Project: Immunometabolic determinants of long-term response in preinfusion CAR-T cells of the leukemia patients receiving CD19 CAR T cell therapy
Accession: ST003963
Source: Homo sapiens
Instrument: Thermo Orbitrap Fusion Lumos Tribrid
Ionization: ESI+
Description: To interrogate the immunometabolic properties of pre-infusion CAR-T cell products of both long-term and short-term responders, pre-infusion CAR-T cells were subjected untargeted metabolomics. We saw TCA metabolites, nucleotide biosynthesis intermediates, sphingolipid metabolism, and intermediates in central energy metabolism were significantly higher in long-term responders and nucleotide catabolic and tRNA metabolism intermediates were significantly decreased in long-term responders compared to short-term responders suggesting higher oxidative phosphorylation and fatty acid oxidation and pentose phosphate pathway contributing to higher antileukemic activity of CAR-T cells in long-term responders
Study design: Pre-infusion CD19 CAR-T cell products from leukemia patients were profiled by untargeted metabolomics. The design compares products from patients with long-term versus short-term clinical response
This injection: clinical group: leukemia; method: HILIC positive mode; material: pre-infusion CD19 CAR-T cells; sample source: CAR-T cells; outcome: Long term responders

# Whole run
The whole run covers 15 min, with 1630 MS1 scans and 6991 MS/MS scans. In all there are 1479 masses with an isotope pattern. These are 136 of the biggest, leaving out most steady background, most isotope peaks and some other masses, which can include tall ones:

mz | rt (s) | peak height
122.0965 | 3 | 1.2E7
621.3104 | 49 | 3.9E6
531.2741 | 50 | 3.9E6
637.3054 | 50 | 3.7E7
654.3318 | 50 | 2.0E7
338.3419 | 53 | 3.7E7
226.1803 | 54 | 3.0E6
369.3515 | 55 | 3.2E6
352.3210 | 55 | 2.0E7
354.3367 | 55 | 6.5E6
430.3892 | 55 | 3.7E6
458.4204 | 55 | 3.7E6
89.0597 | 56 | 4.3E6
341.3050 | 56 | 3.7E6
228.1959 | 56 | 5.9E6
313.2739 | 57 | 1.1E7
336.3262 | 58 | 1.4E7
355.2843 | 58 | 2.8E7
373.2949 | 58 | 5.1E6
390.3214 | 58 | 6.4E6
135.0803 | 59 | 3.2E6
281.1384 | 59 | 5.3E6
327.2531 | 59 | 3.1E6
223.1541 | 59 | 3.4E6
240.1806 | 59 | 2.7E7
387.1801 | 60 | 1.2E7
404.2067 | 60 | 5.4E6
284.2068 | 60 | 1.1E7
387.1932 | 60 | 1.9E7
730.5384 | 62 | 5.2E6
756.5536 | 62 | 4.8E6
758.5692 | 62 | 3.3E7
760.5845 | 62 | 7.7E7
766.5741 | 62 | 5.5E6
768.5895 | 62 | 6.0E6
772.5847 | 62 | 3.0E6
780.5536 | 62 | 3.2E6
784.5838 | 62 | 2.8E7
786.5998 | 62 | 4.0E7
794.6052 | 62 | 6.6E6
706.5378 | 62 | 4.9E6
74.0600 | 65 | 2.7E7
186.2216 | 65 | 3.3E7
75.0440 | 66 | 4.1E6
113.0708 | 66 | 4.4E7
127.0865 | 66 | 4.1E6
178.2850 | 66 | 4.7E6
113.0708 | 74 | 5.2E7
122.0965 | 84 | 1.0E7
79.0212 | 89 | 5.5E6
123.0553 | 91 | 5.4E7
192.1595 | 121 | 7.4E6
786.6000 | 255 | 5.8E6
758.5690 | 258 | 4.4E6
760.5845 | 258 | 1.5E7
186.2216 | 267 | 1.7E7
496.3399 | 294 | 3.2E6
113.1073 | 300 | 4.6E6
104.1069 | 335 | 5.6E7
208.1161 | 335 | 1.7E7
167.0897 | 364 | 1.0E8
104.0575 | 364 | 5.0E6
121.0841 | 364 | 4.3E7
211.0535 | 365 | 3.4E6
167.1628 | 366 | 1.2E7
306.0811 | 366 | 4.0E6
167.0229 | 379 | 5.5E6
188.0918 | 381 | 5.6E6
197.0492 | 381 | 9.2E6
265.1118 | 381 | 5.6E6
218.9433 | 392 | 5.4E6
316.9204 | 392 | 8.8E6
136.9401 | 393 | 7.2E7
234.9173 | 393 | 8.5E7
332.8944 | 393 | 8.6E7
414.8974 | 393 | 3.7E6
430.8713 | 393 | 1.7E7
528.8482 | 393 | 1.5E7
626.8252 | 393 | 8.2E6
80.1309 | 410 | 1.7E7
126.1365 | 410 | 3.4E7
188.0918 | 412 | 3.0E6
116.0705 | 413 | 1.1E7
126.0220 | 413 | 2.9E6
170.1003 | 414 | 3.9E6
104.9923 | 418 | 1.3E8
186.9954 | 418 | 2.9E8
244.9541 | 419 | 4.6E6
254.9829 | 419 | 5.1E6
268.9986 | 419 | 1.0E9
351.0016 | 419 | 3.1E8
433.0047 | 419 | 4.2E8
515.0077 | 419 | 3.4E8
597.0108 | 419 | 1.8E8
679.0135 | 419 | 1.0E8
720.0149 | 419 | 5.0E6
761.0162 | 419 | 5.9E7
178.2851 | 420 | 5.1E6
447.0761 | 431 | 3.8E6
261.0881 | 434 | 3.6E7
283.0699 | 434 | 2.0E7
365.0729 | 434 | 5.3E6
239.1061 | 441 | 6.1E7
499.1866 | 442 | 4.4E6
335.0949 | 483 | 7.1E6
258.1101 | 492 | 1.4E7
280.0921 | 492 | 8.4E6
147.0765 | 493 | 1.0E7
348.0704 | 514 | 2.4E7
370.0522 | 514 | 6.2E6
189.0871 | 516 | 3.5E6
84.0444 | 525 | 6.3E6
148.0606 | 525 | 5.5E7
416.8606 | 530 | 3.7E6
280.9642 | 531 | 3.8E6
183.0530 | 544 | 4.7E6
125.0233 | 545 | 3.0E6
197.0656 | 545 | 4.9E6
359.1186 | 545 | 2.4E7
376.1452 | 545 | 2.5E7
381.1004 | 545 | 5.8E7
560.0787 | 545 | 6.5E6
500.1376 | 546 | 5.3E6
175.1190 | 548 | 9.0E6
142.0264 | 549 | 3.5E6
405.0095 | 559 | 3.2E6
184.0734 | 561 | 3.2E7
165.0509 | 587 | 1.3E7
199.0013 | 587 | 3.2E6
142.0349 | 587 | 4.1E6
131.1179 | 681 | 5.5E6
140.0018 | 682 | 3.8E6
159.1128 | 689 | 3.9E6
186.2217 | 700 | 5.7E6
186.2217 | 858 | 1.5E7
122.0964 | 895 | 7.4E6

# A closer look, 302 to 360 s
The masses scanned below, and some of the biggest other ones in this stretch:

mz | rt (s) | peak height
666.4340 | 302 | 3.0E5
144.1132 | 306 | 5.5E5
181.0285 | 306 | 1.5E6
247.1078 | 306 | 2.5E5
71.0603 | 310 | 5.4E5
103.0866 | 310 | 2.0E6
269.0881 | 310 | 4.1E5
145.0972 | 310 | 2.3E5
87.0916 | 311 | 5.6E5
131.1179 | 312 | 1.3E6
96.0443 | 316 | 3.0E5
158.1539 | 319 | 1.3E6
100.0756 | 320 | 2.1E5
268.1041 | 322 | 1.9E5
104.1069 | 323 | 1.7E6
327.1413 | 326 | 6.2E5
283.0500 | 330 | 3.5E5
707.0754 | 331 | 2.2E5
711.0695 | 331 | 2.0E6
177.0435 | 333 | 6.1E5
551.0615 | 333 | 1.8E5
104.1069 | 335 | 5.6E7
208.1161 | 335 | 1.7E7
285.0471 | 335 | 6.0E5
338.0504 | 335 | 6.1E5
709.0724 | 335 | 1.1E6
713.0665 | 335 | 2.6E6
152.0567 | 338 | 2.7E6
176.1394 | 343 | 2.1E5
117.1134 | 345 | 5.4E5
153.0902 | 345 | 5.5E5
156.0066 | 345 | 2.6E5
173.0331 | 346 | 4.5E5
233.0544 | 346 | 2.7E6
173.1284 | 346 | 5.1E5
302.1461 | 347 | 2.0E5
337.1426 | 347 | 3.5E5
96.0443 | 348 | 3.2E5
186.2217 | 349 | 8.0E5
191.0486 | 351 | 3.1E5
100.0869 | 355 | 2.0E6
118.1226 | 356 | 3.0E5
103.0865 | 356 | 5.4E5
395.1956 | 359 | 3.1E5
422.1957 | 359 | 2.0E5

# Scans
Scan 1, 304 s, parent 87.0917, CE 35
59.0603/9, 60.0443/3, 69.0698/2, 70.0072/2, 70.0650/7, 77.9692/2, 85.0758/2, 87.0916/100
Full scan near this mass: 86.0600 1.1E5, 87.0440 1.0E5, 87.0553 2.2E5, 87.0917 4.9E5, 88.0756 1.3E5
Likely formula C4H10N2 ([M+H]+, ion C4H11N2+). Confidence 0.85.
Assigned peaks:
59.0603 C2H7N2+ loss of C2H4
70.0650 C4H8N+ loss of NH3
87.0916 C4H11N2+ precursor
Ranked candidates for C4H10N2 [M+H]+:
Piperazine, C1CNCCN1: 0.22
2-methylazetidin-2-amine, CC1(N)CCN1: 0.05
pyrrolidin-3-amine, NC1CCNC1: 0.04
something else: 0.69

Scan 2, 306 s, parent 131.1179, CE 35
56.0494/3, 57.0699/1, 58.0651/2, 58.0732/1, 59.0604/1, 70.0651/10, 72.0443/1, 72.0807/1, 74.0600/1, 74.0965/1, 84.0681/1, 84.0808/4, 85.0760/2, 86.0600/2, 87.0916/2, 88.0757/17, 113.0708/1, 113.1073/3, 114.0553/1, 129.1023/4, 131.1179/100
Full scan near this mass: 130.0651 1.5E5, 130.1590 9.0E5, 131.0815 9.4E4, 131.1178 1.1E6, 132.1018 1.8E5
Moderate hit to 1-Piperazineethanol, OCCN1CCNCC1; C6H14N2O as [M+H]+. The formula is firmer than the structure.
Assigned peaks:
56.0494 C3H6N+ loss of C3H9NO
58.0651 C3H8N+ loss of C3H7NO
70.0651 C4H8N+ loss of C2H7NO
84.0808 C5H10N+ loss of CH5NO
88.0757 C4H10NO+ loss of C2H5N
113.1073 C6H13N2+ loss of H2O
131.1179 C6H15N2O+ precursor

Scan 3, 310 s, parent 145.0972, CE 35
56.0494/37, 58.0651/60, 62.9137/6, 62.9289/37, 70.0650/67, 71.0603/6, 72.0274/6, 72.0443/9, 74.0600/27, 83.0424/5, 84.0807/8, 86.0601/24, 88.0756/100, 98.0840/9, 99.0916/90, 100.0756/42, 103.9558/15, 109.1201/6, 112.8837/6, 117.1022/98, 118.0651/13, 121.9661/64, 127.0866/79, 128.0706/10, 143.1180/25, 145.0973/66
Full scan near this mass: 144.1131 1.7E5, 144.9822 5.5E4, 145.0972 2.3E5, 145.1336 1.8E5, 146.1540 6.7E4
Likely formula C6H12N2O2 ([M+H]+, ion C6H13N2O2+). Confidence 0.97. Class: Carboxylic acids and derivatives.
Assigned peaks:
56.0494 C3H6N+ loss of C3H7NO2
58.0651 C3H8N+ loss of C3H5NO2
70.0650 C4H8N+ loss of C2H5NO2
71.0603 C3H7N2+ loss of C3H6O2
72.0443 C3H6NO+ loss of C3H7NO
74.0600 C3H8NO+ loss of C3H5NO
84.0807 C5H10N+ loss of CH3NO2
86.0601 C4H8NO+ loss of C2H5NO
88.0756 C4H10NO+ loss of C2H3NO
99.0916 C5H11N2+ loss of CH2O2
100.0756 C5H10NO+ loss of CH3NO
117.1022 C5H13N2O+ loss of CO
127.0866 C6H11N2O+ loss of H2O
128.0706 C6H10NO2+ loss of NH3
145.0973 C6H13N2O2+ precursor
Ranked candidates for C6H12N2O2 [M+H]+:
1-(2-hydroxyethyl)piperazin-2-one, O=C1CNCCN1CCO: 0.34
4-(2-hydroxyethyl)piperazin-2-one, O=C1CN(CCO)CCN1: 0.10
something else: 0.56

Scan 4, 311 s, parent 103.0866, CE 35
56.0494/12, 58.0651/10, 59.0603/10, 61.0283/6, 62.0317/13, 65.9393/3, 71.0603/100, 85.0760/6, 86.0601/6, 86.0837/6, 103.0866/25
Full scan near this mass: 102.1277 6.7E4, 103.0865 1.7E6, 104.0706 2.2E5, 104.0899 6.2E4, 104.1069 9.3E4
Likely formula C4H10N2O ([M+H]+, ion C4H11N2O+). Confidence 0.98.
Assigned peaks:
56.0494 C3H6N+ loss of CH5NO
58.0651 C3H8N+ loss of CH3NO
59.0603 C2H7N2+ loss of C2H4O
71.0603 C3H7N2+ loss of CH4O
85.0760 C4H9N2+ loss of H2O
86.0601 C4H8NO+ loss of NH3
103.0866 C4H11N2O+ precursor
Ranked candidates for C4H10N2O [M+H]+:
methyl-oxido-propan-2-yliminoazanium, CC(C)N=[N+](C)[O-]: 0.07
N'-hydroxy-2-methylpropanimidamide, CC(C)C(N)=NO: 0.03
something else: 0.90

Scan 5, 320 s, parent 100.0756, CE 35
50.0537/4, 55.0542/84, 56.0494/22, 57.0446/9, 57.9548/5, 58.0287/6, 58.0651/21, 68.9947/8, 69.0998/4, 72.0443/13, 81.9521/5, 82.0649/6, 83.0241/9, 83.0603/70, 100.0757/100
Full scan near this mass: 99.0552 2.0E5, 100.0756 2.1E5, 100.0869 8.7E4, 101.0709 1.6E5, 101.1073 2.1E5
Ion formula C5H10NO+; adduct and structure open. Confidence 1.00.
Assigned peaks:
55.0542 C4H7+ loss of CH3NO
56.0494 C3H6N+ loss of C2H4O
58.0287 C2H4NO+ loss of C3H6
58.0651 C3H8N+ loss of C2H2O
72.0443 C3H6NO+ loss of C2H4
82.0649 C5H8N+ loss of H2O
100.0757 C5H10NO+ precursor

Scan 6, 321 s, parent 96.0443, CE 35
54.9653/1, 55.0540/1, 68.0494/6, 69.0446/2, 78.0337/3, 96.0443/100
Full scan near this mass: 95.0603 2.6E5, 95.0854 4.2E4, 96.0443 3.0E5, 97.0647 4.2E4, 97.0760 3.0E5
Likely formula C5H5NO ([M+H]+, ion C5H6NO+). Confidence 0.98.
Assigned peaks:
68.0494 C4H6N+ loss of CO
78.0337 C5H4N+ loss of H2O
96.0443 C5H6NO+ precursor
Ranked candidates for C5H5NO [M+H]+:
3-hydroxypyridine, Oc1cccnc1: 0.08
2-Pyridone, O=c1cccc[nH]1: 0.08
4-Pyridinol, O=c1cc[nH]cc1: 0.08
something else: 0.76

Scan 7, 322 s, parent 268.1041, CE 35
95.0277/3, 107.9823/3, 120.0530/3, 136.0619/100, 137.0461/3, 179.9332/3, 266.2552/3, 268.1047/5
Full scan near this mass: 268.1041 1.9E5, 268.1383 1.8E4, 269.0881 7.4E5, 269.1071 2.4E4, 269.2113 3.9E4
Likely formula C10H13N5O4 ([M+H]+, ion C10H14N5O4+). Confidence 0.90.
Assigned peaks:
136.0619 C5H6N5+
268.1047 C10H14N5O4+ precursor
Ranked candidates for C10H13N5O4 [M+H]+:
Adenosine, Nc1ncnc2c1ncn2C1OC(CO)C(O)C1O: 0.33
2-(hydroxymethyl)-5-(2-imino-1H-purin-9-yl)oxolane-3,4-diol, N=c1nc2c(c[nH]1)ncn2C1OC(CO)C(O)C1O: 0.06
2-(6-aminopurin-9-yl)oxane-3,4,5-triol, Nc1ncnc2c1ncn2C1OCC(O)C(O)C1O: 0.04
something else: 0.57

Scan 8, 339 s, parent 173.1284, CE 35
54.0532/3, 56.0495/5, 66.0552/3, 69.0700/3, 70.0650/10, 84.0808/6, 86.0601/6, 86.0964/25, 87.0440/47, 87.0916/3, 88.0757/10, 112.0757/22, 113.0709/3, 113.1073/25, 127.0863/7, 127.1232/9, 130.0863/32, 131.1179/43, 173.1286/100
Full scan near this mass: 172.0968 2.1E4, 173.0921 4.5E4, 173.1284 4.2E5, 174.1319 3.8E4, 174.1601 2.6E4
Likely formula C8H16N2O2 ([M+H]+, ion C8H17N2O2+). Confidence 0.86.
Assigned peaks:
56.0495 C3H6N+
69.0700 C5H9+
70.0650 C4H8N+
84.0808 C5H10N+ loss of C3H7NO2
86.0601 C4H8NO+ loss of C4H9NO
86.0964 C5H12N+ loss of C3H5NO2
87.0440 C4H7O2+ loss of C4H10N2
87.0916 C4H11N2+ loss of C4H6O2
88.0757 C4H10NO+ loss of C4H7NO
112.0757 C6H10NO+ loss of C2H7NO
113.0709 C5H9N2O+ loss of C3H8O
113.1073 C6H13N2+ loss of C2H4O2
127.0863 C6H11N2O+ loss of C2H6O
127.1232 C7H15N2+ loss of CH2O2
130.0863 C6H12NO2+ loss of C2H5N
131.1179 C6H15N2O+ loss of C2H2O
173.1286 C8H17N2O2+ precursor
Ranked candidates for C8H16N2O2 [M+H]+:
CC(=O)C(=O)NCCCCCN (in silico): 0.13
N-(5-formamidopentyl)acetamide, CC(=O)NCCCCCNC=O (in silico): 0.05
1-[4-(2-hydroxyethyl)piperazin-1-yl]ethanone, CC(=O)N1CCN(CCO)CC1: 0.03
something else: 0.79

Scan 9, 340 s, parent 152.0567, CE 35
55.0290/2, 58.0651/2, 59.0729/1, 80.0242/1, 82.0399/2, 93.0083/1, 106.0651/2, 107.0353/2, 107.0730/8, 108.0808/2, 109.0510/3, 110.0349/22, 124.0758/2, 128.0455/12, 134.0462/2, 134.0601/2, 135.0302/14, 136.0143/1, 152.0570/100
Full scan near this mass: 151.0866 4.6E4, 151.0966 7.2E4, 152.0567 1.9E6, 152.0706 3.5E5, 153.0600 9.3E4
Ion formula C5H6N5O+; adduct and structure open. Confidence 1.00. Class: Imidazopyrimidines.
Assigned peaks:
55.0290 C2H3N2+ loss of C3H3N3O
80.0242 C3H2N3+ loss of C2H4N2O
82.0399 C3H4N3+ loss of C2H2N2O
107.0353 C4H3N4+ loss of CH3NO
109.0510 C4H5N4+ loss of HNCO
110.0349 C4H4N3O+ loss of CH2N2
134.0462 C5H4N5+ loss of H2O
135.0302 C5H3N4O+ loss of NH3
152.0570 C5H6N5O+ precursor

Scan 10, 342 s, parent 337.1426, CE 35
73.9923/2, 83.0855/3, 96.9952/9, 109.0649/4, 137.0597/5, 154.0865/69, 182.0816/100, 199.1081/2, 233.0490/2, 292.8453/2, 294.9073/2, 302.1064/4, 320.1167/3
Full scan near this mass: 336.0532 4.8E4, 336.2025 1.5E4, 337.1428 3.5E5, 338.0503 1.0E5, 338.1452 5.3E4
Tentative composition C13H25N2O6S+. Confidence 0.74.
Assigned peaks:
96.9952 CH5O3S+
109.0649 C7H9O+
137.0597 C8H9O2+
154.0865 C8H12NO2+
182.0816 C9H12NO3+
302.1064 C13H20NO5S+ loss of H2O + NH3

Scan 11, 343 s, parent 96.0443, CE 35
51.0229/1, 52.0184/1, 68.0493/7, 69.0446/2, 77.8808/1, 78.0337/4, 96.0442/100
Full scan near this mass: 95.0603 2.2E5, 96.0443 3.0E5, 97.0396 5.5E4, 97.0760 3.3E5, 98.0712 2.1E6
Ion formula C5H6NO+; adduct and structure open. May be an in-source fragment. Confidence 1.00.
Assigned peaks:
51.0229 C4H3+ loss of CH3NO
52.0184 C3H2N+ loss of C2H4O
68.0493 C4H6N+ loss of CO
78.0337 C5H4N+ loss of H2O
96.0442 C5H6NO+ precursor

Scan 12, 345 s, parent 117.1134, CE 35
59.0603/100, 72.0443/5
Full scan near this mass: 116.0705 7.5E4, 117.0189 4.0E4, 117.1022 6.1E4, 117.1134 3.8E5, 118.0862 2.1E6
Ion formula C4H13N4+; adduct and structure open. Confidence 0.99.
Assigned peaks:
59.0603 C2H7N2+ loss of C2H6N2

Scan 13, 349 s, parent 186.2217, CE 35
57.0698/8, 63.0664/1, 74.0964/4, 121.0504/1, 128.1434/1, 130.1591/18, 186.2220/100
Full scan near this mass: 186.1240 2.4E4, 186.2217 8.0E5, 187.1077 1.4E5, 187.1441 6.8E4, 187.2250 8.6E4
Ion formula C12H28N+; adduct and structure open. Confidence 1.00. Class: Organonitrogen compounds.
Assigned peaks:
57.0698 C4H9+
74.0964 C4H12N+
128.1434 C8H18N+ loss of C4H10
130.1591 C8H20N+ loss of C4H8
186.2220 C12H28N+ precursor

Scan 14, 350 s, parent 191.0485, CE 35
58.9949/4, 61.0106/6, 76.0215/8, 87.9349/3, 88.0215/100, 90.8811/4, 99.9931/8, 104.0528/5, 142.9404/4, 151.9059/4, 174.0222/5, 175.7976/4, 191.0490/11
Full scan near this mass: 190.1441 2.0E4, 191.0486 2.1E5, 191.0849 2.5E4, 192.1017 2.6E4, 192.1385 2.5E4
Likely formula C6H10N2O3S ([M+H]+, ion C6H11N2O3S+). Confidence 0.96.
Assigned peaks:
61.0106 C2H5S+
76.0215 C2H6NS+
88.0215 C3H6NS+
104.0528 C4H10NS+ loss of C2HNO3
174.0222 C6H8NO3S+ loss of NH3
191.0490 C6H11N2O3S+ precursor
Ranked candidates for C6H10N2O3S [M+H]+:
2-[[(4R)-1,3-thiazolidine-4-carbonyl]amino]acetic acid, O=C(O)CNC(=O)C1CSCN1 (in silico): 0.19
something else: 0.81

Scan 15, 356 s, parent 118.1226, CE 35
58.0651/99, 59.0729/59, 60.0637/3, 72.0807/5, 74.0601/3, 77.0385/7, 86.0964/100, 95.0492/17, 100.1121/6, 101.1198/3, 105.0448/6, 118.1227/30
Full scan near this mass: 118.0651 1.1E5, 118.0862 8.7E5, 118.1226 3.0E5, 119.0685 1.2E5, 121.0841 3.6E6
Ion formula C6H16NO+; adduct and structure open. Confidence 1.00.
Assigned peaks:
58.0651 C3H8N+ loss of C3H8O
72.0807 C4H10N+ loss of C2H6O
86.0964 C5H12N+ loss of CH4O
100.1121 C6H14N+ loss of H2O
118.1227 C6H16NO+ precursor

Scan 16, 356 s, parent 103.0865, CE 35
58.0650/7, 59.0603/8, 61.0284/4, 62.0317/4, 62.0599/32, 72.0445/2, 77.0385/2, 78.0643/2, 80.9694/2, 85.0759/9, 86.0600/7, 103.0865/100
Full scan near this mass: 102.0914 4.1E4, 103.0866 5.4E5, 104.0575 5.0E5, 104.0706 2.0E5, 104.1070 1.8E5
Ion formula C4H11N2O+; adduct and structure open. Confidence 1.00. Class: Organonitrogen compounds.
Assigned peaks:
58.0650 C3H8N+ loss of CH3NO
59.0603 C2H7N2+ loss of C2H4O
62.0599 C2H8NO+ loss of C2H3N
72.0445 C3H6NO+ loss of CH5N
85.0759 C4H9N2+ loss of H2O
86.0600 C4H8NO+ loss of NH3
103.0865 C4H11N2O+ precursor

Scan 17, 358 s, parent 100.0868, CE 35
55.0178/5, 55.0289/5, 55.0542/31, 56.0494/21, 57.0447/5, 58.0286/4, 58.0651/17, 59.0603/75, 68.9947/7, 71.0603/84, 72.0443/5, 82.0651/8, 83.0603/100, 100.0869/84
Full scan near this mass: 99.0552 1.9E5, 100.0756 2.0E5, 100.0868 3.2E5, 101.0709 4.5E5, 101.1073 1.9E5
Ion formula C4H10N3+; adduct and structure open. Confidence 1.00.
Assigned peaks:
55.0289 C2H3N2+ loss of C2H7N
56.0494 C3H6N+ loss of CH4N2
57.0447 C2H5N2+ loss of C2H5N
58.0651 C3H8N+ loss of CH2N2
59.0603 C2H7N2+ loss of C2H3N
71.0603 C3H7N2+ loss of CH3N
83.0603 C4H7N2+ loss of NH3
100.0869 C4H10N3+ precursor

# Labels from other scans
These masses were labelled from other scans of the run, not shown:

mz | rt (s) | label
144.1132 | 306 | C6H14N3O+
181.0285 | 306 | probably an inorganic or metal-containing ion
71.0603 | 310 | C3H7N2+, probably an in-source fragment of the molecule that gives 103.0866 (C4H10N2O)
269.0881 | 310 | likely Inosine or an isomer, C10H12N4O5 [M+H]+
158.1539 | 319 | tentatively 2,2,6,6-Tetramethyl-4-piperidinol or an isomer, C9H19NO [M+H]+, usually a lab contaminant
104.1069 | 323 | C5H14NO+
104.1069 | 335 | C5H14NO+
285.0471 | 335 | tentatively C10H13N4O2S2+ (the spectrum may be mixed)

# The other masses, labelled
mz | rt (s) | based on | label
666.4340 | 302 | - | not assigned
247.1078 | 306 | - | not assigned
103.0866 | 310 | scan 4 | probably C4H10N2O [M+H]+
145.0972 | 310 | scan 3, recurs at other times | probably C6H12N2O2 [M+H]+ (perhaps background, or a peak's tail)
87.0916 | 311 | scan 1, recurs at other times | probably C4H10N2 [M+H]+ (perhaps background, or a peak's tail)
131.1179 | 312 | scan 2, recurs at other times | tentatively 1-Piperazineethanol or an isomer, C6H14N2O [M+H]+, usually a lab contaminant (perhaps background, or a peak's tail)
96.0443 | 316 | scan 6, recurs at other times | probably C5H5NO [M+H]+ (perhaps background, or a peak's tail)
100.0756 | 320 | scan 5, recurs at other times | C5H10NO+ (perhaps background, or a peak's tail)
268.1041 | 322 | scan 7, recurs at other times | probably C10H13N5O4 [M+H]+ (perhaps background, or a peak's tail)
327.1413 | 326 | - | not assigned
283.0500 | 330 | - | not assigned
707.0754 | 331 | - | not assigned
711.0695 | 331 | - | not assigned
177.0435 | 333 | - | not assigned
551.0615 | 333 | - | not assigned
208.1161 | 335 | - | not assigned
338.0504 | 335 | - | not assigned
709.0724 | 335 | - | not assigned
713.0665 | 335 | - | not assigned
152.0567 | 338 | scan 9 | C5H6N5O+
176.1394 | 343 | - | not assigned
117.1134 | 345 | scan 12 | C4H13N4+
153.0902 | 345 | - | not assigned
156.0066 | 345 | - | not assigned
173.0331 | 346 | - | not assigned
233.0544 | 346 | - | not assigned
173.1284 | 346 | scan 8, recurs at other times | probably C8H16N2O2 [M+H]+ (perhaps background, or a peak's tail)
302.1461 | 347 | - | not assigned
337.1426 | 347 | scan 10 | tentatively C13H25N2O6S+
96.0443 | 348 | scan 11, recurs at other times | C5H6NO+ (perhaps background, or a peak's tail)
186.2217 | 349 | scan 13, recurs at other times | C12H28N+ (perhaps background, or a peak's tail)
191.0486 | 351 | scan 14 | probably C6H10N2O3S [M+H]+
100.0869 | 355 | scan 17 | C4H10N3+
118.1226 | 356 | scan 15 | C6H16NO+
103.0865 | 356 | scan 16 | C4H11N2O+
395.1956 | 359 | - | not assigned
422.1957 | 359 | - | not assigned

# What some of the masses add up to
- At 310 s, 2 masses probably come from one molecule, C4H10N2O: 103.0866 [M+H]+ and 71.0603 fragment.